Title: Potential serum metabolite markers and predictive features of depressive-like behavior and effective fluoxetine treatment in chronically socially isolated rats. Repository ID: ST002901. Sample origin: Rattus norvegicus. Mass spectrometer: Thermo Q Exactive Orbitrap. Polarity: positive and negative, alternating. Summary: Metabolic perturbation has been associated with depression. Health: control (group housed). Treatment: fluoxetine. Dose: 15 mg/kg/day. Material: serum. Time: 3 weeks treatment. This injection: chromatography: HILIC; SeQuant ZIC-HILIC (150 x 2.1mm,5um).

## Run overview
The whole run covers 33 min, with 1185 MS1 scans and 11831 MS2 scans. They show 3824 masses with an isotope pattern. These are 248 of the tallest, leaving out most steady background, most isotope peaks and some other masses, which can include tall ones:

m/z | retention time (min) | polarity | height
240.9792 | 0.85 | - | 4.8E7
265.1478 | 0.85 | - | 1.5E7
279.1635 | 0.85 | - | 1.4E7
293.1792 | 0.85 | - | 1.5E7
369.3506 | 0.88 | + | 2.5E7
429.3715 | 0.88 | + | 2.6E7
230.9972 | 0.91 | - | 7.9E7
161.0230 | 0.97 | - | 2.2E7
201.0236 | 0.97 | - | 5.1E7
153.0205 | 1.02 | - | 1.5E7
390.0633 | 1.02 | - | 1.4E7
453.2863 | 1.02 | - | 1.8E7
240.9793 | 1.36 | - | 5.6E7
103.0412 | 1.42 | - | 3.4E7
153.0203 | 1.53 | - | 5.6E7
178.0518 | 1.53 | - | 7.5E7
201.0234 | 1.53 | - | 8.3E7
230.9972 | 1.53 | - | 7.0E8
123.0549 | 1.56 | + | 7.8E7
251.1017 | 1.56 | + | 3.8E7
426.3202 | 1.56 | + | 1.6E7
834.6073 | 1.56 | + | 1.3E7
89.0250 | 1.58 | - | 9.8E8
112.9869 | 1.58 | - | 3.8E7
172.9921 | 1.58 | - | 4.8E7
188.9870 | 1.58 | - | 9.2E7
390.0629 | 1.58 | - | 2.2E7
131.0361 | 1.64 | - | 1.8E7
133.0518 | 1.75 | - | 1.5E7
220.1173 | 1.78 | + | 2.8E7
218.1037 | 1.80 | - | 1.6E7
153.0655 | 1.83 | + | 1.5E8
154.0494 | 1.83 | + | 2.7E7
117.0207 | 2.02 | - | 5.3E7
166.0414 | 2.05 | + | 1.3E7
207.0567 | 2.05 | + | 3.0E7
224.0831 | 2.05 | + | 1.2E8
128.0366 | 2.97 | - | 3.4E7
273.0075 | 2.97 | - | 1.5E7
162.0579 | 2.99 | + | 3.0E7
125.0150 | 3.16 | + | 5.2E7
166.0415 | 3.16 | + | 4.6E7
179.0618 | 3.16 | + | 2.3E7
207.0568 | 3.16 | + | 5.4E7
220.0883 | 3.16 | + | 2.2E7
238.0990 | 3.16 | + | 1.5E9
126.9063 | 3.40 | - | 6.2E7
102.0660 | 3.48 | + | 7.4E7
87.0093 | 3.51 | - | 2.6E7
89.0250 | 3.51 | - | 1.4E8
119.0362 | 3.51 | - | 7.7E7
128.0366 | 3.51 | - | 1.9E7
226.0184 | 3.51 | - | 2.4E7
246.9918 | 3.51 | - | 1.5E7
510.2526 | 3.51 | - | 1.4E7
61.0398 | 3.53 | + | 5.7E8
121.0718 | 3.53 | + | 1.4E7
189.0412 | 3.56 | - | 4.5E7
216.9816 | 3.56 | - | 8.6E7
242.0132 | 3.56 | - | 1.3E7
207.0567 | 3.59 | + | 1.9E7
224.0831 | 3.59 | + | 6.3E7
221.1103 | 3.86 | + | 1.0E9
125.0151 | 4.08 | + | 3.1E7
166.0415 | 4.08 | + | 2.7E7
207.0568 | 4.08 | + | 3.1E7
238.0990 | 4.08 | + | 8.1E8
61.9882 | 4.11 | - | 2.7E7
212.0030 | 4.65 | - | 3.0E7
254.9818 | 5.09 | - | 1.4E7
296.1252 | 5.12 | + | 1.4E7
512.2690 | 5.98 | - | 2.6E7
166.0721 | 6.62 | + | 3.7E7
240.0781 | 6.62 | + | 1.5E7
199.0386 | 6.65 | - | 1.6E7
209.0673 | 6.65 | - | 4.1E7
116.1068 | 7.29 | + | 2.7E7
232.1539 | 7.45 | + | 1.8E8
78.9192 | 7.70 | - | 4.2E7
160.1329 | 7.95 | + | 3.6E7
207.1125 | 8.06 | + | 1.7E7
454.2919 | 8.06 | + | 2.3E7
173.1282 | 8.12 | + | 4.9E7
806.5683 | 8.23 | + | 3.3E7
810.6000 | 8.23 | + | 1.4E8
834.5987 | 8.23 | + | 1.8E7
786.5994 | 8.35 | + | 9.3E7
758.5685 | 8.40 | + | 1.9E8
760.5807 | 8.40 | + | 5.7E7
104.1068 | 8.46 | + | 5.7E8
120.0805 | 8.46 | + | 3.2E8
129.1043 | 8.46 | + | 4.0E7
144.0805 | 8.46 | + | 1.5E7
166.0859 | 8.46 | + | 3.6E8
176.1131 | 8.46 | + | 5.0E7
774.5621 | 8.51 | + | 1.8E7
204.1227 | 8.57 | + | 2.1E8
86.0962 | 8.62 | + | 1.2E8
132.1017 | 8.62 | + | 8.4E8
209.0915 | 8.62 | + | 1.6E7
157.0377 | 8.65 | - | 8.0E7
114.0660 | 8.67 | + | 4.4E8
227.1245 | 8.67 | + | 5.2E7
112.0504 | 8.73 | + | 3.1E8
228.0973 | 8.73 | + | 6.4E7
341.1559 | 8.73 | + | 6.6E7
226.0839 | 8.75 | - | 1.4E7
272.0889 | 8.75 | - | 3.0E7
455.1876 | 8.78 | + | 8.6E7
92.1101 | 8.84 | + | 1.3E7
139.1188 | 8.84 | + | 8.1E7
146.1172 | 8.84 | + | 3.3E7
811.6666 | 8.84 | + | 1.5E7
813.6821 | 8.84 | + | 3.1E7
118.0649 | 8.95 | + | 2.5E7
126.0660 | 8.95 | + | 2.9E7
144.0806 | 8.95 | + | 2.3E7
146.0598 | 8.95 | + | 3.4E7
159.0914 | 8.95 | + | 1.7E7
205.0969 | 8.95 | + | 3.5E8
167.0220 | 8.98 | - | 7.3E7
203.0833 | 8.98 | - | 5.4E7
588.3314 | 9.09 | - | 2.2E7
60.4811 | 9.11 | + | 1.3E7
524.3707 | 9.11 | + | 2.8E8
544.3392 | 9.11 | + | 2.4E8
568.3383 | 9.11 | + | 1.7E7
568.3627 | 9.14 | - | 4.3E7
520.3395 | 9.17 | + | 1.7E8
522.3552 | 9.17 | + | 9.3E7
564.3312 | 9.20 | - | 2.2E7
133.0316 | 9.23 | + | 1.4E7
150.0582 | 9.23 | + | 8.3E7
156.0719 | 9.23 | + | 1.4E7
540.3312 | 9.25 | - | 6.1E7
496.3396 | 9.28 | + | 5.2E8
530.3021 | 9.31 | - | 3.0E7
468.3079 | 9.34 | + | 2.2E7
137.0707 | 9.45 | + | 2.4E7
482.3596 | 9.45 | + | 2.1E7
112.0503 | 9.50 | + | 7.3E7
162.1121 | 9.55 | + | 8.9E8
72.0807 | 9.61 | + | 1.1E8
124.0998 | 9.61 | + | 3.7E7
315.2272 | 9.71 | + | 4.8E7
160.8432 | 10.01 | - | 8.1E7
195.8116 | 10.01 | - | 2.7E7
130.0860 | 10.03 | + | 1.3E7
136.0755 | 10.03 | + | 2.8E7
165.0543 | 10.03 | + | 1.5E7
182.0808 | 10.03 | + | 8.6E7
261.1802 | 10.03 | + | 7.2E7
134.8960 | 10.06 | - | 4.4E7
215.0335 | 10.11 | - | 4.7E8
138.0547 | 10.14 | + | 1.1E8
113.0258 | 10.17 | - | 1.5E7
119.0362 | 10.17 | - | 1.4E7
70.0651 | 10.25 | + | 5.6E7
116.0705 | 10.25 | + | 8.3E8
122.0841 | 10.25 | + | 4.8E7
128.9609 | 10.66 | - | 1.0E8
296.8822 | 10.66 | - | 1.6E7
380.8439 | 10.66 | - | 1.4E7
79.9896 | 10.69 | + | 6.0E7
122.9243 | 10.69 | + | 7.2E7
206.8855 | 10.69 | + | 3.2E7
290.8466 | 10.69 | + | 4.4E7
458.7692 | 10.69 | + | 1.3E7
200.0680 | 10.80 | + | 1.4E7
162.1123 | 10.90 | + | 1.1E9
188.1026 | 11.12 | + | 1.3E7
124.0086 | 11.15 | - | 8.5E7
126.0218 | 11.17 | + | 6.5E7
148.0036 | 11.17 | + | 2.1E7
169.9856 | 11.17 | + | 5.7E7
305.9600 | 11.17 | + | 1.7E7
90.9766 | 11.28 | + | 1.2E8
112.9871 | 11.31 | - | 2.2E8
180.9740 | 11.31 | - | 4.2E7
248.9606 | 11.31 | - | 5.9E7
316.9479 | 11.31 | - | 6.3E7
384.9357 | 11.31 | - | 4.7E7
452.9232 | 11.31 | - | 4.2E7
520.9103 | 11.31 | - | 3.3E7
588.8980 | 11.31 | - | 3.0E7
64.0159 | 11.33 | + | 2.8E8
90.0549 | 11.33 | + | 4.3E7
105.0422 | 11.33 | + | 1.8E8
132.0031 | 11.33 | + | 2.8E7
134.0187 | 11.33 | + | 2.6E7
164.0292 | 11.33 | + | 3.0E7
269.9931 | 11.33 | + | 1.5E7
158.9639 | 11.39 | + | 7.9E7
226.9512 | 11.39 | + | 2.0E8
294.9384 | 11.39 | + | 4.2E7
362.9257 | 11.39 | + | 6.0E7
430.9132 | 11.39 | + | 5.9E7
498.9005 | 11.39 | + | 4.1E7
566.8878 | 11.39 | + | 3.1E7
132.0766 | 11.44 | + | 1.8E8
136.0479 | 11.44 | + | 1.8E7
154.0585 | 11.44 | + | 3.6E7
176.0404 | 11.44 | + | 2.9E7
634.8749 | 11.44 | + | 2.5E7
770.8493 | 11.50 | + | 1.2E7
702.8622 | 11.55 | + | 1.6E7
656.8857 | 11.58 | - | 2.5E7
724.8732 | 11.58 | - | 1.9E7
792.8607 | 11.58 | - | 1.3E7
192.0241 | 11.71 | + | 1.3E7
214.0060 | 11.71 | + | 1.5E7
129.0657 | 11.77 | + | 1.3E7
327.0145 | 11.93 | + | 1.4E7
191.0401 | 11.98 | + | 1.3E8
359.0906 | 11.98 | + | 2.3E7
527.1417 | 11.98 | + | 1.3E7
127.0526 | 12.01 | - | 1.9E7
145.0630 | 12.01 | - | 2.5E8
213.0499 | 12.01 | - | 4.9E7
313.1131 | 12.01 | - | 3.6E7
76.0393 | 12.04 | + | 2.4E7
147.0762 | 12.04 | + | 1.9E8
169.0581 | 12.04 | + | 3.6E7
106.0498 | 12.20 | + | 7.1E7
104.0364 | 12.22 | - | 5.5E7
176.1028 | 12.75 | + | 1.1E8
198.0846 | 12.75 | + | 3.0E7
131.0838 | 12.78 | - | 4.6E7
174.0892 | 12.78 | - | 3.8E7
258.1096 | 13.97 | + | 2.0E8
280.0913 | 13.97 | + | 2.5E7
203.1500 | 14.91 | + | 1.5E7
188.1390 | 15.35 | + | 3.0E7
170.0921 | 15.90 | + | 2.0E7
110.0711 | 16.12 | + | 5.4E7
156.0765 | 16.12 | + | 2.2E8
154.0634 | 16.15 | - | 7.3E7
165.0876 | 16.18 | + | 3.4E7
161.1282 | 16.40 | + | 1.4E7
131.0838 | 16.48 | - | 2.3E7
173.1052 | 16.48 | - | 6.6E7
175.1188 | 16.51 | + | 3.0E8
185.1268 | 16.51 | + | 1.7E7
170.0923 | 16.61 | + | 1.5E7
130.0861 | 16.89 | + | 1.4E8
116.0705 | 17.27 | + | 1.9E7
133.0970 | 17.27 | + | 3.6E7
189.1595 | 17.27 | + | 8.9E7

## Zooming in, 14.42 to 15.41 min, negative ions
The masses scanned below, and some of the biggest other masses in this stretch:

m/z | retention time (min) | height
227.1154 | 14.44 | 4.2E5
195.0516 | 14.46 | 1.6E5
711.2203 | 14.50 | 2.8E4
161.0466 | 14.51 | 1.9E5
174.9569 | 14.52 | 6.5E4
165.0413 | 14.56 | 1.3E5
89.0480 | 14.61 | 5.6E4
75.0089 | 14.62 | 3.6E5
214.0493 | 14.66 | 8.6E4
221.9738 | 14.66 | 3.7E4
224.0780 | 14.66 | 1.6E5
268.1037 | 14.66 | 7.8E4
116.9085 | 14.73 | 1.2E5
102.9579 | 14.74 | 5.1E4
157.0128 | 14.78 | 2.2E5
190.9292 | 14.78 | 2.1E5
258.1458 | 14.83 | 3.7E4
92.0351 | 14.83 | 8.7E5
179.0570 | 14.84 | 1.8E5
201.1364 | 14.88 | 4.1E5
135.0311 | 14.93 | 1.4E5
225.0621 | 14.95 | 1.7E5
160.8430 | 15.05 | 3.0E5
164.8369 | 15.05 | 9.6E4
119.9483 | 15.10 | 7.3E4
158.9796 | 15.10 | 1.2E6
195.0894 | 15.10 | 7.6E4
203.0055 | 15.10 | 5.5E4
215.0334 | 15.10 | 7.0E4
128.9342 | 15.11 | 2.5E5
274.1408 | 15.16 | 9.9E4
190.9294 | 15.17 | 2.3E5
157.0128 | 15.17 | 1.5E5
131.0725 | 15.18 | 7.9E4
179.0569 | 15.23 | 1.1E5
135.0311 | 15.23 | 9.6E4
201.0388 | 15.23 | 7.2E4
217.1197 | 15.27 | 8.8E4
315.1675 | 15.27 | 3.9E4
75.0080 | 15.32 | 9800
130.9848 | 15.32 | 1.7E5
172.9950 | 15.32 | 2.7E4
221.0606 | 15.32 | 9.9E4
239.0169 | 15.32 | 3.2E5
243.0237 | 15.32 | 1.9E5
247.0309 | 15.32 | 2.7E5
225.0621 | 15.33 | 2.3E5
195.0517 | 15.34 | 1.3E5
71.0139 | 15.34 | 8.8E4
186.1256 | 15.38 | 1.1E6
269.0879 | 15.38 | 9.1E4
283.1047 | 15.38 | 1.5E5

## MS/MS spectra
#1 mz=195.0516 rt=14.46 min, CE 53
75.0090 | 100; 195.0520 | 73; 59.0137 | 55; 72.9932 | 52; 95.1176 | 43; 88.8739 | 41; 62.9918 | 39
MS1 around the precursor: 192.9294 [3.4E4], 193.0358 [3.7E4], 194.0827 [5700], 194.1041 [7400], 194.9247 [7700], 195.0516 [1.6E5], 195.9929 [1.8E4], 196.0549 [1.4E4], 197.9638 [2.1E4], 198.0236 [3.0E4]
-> Ion formula C6H11O7-; adduct and structure open. Confidence 0.92.
Assigned peaks: 59.0137 = C2H3O2- | 72.9932 = C2HO3- | 75.0090 = C2H3O3- | 195.0520 = C6H11O7- (precursor)

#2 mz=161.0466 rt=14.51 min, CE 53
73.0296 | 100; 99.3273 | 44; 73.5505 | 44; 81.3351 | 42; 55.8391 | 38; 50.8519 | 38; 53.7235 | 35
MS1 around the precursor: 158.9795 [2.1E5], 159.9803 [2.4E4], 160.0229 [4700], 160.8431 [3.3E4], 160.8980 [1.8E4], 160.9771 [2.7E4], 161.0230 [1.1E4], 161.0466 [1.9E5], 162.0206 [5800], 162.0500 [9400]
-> Tentative composition C7H5N4O-. This ion alone may not settle the call. Some main peaks are unassigned, so the spectrum may be mixed.

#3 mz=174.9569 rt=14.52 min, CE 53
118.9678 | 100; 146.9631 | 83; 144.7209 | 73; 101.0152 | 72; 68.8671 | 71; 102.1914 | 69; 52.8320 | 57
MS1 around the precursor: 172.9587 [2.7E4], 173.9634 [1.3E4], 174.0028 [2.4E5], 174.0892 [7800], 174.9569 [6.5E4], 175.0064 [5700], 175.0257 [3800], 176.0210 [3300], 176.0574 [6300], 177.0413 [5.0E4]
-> Likely inorganic or metal-containing ion. This scan alone may not settle the call. Confidence 0.78.

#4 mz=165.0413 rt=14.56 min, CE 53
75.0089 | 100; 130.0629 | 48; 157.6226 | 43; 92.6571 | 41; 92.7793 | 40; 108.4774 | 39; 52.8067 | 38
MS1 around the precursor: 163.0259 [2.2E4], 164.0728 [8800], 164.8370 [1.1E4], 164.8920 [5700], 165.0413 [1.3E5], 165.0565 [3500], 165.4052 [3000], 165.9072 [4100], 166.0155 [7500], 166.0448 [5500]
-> Tentative composition C6H5N4O2-. This ion alone may not settle the call. Some main peaks are unassigned, so the spectrum may be mixed.

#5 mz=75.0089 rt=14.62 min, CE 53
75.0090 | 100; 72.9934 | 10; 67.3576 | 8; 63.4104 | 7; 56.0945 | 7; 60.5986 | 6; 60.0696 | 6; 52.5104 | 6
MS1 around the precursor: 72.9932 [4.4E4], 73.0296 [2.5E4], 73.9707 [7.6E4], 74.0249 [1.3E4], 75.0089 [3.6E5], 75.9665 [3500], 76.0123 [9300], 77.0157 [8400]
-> Ion C2H3O3-, likely [M-H]- of C2H4O3; structure open.

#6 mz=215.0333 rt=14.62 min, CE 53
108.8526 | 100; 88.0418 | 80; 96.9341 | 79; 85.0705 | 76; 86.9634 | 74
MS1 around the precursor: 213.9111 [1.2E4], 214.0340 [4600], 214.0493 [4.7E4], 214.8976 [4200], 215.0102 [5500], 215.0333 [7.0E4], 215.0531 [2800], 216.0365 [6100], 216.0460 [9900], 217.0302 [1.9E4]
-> Likely inorganic or metal-containing ion. Confidence 0.65.

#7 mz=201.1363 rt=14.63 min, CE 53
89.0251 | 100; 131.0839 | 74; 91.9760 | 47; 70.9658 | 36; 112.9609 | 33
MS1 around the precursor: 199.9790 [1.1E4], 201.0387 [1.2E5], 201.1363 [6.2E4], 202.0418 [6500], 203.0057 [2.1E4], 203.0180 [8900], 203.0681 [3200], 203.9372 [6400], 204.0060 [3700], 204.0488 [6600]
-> Tentative composition C8H17N4O2-. This scan alone may not settle the call. Some main peaks are unassigned, so the spectrum may be mixed. The spectrum may be mixed.

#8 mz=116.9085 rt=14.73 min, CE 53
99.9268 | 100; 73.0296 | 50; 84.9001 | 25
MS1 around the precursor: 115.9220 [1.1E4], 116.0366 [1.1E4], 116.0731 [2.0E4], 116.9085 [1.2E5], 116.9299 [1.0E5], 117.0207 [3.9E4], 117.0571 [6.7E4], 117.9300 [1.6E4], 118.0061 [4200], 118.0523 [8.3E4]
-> Likely inorganic or metal-containing ion. This scan alone may not settle the call. Confidence 0.78. The spectrum may be mixed.

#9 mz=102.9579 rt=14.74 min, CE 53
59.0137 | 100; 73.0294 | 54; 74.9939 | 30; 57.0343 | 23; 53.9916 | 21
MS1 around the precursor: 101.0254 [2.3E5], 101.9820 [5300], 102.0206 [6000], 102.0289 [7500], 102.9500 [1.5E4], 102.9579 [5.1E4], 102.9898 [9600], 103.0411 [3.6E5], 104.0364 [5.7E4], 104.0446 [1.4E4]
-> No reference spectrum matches. No confident formula. The spectrum may be mixed.

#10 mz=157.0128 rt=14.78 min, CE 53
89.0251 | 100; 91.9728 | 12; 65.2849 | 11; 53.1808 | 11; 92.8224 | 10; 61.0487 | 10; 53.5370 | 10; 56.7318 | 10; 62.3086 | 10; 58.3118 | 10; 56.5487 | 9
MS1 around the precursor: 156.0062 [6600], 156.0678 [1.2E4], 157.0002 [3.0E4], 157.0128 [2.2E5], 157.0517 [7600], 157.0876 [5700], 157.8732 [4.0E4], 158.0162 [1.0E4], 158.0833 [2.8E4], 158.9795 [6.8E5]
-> Tentative composition C5H2N4NaO-. This ion alone may not settle the call. Some main peaks are unassigned, so the spectrum may be mixed.

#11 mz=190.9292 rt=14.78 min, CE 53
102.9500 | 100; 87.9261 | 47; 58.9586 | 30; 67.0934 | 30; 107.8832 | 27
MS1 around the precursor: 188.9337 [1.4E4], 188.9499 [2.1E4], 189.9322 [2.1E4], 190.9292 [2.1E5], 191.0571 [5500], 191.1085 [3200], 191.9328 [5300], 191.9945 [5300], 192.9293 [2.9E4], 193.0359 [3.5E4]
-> Likely inorganic or metal-containing ion. Confidence 0.80.

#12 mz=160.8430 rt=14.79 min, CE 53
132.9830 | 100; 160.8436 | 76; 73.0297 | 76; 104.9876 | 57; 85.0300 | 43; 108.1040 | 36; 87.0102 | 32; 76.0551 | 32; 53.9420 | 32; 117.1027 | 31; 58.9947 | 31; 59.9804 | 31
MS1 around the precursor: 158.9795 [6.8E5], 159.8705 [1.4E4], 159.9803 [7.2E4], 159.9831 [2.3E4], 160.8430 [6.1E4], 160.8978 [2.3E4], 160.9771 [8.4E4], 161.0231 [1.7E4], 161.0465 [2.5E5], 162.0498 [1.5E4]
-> Likely inorganic or metal-containing ion. This scan alone may not settle the call. Confidence 0.78. The spectrum may be mixed.

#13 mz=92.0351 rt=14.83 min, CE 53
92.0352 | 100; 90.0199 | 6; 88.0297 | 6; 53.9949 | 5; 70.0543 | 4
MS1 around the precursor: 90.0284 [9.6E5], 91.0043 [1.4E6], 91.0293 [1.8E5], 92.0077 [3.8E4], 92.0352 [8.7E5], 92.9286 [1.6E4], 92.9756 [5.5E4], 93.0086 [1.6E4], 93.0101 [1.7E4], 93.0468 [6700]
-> Tentative composition C2H6NO3-.

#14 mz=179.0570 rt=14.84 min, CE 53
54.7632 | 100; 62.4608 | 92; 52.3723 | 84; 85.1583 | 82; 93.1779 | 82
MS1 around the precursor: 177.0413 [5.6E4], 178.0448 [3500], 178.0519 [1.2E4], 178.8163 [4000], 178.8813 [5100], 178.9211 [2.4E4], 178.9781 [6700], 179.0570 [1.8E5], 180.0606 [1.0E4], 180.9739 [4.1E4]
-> Tentative composition C7H7N4O2-. This scan alone may not settle the call. Some main peaks are unassigned, so the spectrum may be mixed.

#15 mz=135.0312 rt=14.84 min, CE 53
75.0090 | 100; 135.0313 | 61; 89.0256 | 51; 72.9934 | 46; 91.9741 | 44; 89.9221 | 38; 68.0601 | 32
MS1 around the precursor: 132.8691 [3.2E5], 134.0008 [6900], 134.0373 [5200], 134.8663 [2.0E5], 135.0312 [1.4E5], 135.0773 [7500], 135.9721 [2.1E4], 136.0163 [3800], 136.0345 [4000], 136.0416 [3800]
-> Tentative composition C5H3N4O-. This scan alone may not settle the call. The spectrum may be mixed.

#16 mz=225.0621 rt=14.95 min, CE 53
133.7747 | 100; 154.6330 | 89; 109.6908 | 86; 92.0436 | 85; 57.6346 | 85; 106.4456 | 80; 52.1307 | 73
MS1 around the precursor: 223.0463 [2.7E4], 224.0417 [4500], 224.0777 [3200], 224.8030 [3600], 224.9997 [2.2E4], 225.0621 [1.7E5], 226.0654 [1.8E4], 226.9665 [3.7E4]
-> Tentative composition C8H9N4O4-. This ion alone may not settle the call. Some main peaks are unassigned, so the spectrum may be mixed.

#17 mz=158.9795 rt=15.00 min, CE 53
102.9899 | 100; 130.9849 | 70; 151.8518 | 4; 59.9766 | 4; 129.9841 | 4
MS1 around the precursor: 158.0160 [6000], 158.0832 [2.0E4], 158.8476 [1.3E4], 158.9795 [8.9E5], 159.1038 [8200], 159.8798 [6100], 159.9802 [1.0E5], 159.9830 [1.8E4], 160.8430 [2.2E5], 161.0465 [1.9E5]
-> Likely inorganic or metal-containing ion. This scan alone may not settle the call. Confidence 0.78.

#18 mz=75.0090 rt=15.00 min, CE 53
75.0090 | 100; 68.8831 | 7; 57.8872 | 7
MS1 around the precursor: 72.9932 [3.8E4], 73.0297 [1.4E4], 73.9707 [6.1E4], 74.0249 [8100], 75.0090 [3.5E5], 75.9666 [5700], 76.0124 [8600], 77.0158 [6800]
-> Ion formula C2H3O3-; adduct and structure open. This scan alone may not settle the call.

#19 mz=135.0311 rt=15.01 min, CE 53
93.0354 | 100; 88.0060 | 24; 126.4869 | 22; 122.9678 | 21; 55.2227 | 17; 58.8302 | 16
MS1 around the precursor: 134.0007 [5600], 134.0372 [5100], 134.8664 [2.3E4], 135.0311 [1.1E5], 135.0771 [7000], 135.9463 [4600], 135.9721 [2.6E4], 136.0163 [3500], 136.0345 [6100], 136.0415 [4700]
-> Tentative composition C5H3N4O-. Some main peaks are unassigned, so the spectrum may be mixed.

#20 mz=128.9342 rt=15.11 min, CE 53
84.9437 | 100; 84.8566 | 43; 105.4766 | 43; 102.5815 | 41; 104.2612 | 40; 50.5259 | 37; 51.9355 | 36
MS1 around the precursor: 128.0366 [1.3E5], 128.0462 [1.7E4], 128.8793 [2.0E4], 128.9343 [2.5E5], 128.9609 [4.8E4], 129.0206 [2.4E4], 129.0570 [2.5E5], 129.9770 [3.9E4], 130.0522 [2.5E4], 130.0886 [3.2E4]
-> Likely inorganic or metal-containing ion. Confidence 0.80. The spectrum may be mixed.

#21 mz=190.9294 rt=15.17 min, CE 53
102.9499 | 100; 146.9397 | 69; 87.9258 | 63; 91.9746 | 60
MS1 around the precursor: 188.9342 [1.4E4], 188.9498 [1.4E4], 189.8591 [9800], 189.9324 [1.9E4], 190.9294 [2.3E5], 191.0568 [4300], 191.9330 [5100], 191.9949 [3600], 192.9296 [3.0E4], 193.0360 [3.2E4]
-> Likely inorganic or metal-containing ion. Confidence 0.80.

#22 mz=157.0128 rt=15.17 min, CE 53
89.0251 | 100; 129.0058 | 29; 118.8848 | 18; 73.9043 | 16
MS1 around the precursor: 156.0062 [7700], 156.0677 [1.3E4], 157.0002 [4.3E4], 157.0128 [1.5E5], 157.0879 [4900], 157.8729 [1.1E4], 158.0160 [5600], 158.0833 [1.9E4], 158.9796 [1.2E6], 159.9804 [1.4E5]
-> Tentative composition C5H2N4NaO-. This ion alone may not settle the call. Some main peaks are unassigned, so the spectrum may be mixed.

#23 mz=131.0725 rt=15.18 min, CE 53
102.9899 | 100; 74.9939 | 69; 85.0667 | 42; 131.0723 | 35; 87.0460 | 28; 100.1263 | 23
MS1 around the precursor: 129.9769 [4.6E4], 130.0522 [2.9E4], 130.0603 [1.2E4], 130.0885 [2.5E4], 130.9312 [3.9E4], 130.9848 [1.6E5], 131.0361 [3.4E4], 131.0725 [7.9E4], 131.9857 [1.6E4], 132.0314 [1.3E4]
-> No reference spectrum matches. No confident formula. Losses from the precursor: CH2O2 to 85.0667. The spectrum may be mixed.

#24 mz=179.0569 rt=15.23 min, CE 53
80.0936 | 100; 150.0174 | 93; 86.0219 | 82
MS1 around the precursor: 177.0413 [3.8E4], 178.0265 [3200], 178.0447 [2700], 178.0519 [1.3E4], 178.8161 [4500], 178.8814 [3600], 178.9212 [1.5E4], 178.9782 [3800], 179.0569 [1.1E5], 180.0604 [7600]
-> Tentative composition C7H7N4O2-.

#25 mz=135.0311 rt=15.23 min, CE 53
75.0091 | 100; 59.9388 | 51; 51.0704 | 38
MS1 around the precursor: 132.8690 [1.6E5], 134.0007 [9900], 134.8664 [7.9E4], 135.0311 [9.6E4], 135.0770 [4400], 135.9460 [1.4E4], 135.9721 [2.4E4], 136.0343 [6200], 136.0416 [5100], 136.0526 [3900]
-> Tentative composition C5H3N4O-.

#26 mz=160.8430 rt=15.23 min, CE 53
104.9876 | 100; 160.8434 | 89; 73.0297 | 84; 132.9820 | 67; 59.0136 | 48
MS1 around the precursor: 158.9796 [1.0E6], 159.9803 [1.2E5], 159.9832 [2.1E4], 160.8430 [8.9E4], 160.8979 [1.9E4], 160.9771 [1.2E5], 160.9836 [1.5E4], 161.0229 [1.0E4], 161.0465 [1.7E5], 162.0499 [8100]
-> Likely inorganic or metal-containing ion. This scan alone may not settle the call. Confidence 0.78. The spectrum may be mixed.

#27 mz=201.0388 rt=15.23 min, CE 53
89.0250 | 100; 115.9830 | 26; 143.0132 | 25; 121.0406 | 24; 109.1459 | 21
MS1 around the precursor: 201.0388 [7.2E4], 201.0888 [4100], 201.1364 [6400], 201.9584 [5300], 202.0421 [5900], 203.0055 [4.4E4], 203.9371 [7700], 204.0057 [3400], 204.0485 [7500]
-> Tentative composition C7H6N4NaO2-. This ion alone may not settle the call. Confidence 0.90.
Assigned peaks: 121.0406 = C6H5N2O- (loss of CHN2NaO)

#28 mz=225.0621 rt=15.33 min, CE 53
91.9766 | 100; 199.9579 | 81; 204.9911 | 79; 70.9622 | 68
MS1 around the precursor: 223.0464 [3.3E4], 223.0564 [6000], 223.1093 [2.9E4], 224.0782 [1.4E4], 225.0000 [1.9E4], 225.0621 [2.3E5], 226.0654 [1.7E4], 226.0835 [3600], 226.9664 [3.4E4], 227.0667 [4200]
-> Tentative composition C8H9N4O4-. This ion alone may not settle the call. Some main peaks are unassigned, so the spectrum may be mixed.

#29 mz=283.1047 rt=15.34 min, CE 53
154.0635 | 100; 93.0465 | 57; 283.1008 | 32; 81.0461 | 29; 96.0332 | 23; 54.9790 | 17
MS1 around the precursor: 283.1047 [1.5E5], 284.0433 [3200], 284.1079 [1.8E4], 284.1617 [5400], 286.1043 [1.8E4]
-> [M-H]- of C11H16N4O5; a weak lead is gamma-Glu-His, NC(CCC(=O)NC(Cc1cnc[nH]1)C(=O)O)C(=O)O or something close to it. Confidence 0.50. Likely class: Carboxylic acids and derivatives.
Assigned peaks: 81.0461 = C4H5N2- | 93.0465 = C5H5N2- | 96.0332 = C4H4N2O-• | 154.0635 = C6H8N3O2-
Possible structures for C11H16N4O5 [M-H]- (probability): gamma-Glu-His, NC(CCC(=O)NC(Cc1cnc[nH]1)C(=O)O)C(=O)O (0.35) | COC(=O)CCNC(=O)NC(Cc1cnc[nH]1)C(=O)O (0.12) | O=C(CO)NCCC(=O)NC(Cc1cnc[nH]1)C(=O)O (in silico) (0.05) | other (0.48)

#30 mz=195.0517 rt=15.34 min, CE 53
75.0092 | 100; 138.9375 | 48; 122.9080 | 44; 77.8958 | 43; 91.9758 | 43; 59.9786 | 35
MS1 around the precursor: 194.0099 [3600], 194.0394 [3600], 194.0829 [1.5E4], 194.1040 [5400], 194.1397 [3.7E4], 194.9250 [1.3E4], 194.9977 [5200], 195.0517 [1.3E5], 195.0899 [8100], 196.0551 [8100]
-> Tentative composition C7H7N4O3-. Some main peaks are unassigned, so the spectrum may be mixed.

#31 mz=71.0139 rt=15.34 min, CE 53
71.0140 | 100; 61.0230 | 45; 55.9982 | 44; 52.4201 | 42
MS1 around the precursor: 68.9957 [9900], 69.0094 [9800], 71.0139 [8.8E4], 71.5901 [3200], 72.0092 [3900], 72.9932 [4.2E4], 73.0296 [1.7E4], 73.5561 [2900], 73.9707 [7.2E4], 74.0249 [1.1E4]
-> Tentative composition C3H3O2-. May be an in-source fragment. Some main peaks are unassigned, so the spectrum may be mixed.

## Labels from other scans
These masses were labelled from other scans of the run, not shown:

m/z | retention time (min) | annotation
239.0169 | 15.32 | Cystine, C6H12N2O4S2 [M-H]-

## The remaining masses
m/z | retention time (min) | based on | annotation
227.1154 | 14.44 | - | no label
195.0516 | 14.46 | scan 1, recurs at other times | C6H11O7- (perhaps background, or a peak's tail)
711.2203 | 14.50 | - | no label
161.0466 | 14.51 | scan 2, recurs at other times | tentatively C7H5N4O- (the spectrum may be mixed) (perhaps background, or a peak's tail)
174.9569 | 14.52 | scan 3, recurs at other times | probably an inorganic or metal-containing ion (perhaps background, or a peak's tail)
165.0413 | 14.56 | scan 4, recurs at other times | tentatively C6H5N4O2- (the spectrum may be mixed) (perhaps background, or a peak's tail)
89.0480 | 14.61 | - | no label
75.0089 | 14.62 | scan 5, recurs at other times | probably C2H4O3 [M-H]- (perhaps background, or a peak's tail)
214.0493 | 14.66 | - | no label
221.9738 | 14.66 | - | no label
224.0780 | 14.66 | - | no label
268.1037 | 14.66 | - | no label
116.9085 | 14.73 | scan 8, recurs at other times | probably an inorganic or metal-containing ion (perhaps background, or a peak's tail)
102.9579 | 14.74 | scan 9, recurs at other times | no label (perhaps background, or a peak's tail)
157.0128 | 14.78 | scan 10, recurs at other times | tentatively C5H2N4NaO- (the spectrum may be mixed) (perhaps background, or a peak's tail)
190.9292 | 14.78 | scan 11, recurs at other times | probably an inorganic or metal-containing ion (perhaps background, or a peak's tail)
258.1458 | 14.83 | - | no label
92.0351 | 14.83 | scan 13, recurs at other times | tentatively C2H6NO3- (perhaps background, or a peak's tail)
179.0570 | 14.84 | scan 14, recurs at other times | tentatively C7H7N4O2- (the spectrum may be mixed) (perhaps background, or a peak's tail)
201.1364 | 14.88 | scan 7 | tentatively C8H17N4O2- (the spectrum may be mixed)
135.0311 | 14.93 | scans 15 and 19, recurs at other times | tentatively C5H3N4O- (the spectrum may be mixed) (perhaps background, or a peak's tail)
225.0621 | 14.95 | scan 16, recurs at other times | tentatively C8H9N4O4- (the spectrum may be mixed) (perhaps background, or a peak's tail)
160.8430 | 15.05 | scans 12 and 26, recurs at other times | probably an inorganic or metal-containing ion (perhaps background, or a peak's tail)
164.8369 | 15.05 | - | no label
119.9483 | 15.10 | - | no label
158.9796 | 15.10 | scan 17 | probably an inorganic or metal-containing ion
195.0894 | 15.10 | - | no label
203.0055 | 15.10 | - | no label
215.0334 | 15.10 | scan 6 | probably an inorganic or metal-containing ion
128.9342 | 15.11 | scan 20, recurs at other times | probably an inorganic or metal-containing ion (perhaps background, or a peak's tail)
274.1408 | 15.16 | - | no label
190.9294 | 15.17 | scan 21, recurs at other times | probably an inorganic or metal-containing ion (perhaps background, or a peak's tail)
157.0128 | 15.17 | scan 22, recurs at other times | tentatively C5H2N4NaO- (the spectrum may be mixed) (perhaps background, or a peak's tail)
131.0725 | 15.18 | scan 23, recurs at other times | no label (perhaps background, or a peak's tail)
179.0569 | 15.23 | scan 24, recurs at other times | tentatively C7H7N4O2- (perhaps background, or a peak's tail)
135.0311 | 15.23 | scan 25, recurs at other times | tentatively C5H3N4O- (perhaps background, or a peak's tail)
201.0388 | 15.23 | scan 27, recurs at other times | tentatively C7H6N4NaO2- (perhaps background, or a peak's tail)
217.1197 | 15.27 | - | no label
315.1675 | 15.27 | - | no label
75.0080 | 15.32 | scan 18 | probably C2H3O3-
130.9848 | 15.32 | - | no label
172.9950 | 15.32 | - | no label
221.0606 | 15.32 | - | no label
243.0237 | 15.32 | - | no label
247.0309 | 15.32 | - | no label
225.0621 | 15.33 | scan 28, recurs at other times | tentatively C8H9N4O4- (the spectrum may be mixed) (perhaps background, or a peak's tail)
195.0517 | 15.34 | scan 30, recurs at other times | tentatively C7H7N4O3- (the spectrum may be mixed) (perhaps background, or a peak's tail)
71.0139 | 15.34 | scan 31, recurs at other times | tentatively C3H3O2- (the spectrum may be mixed) (perhaps background, or a peak's tail)
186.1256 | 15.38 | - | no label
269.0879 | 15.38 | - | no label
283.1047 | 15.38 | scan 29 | tentatively gamma-Glu-His or an isomer, C11H16N4O5 [M-H]-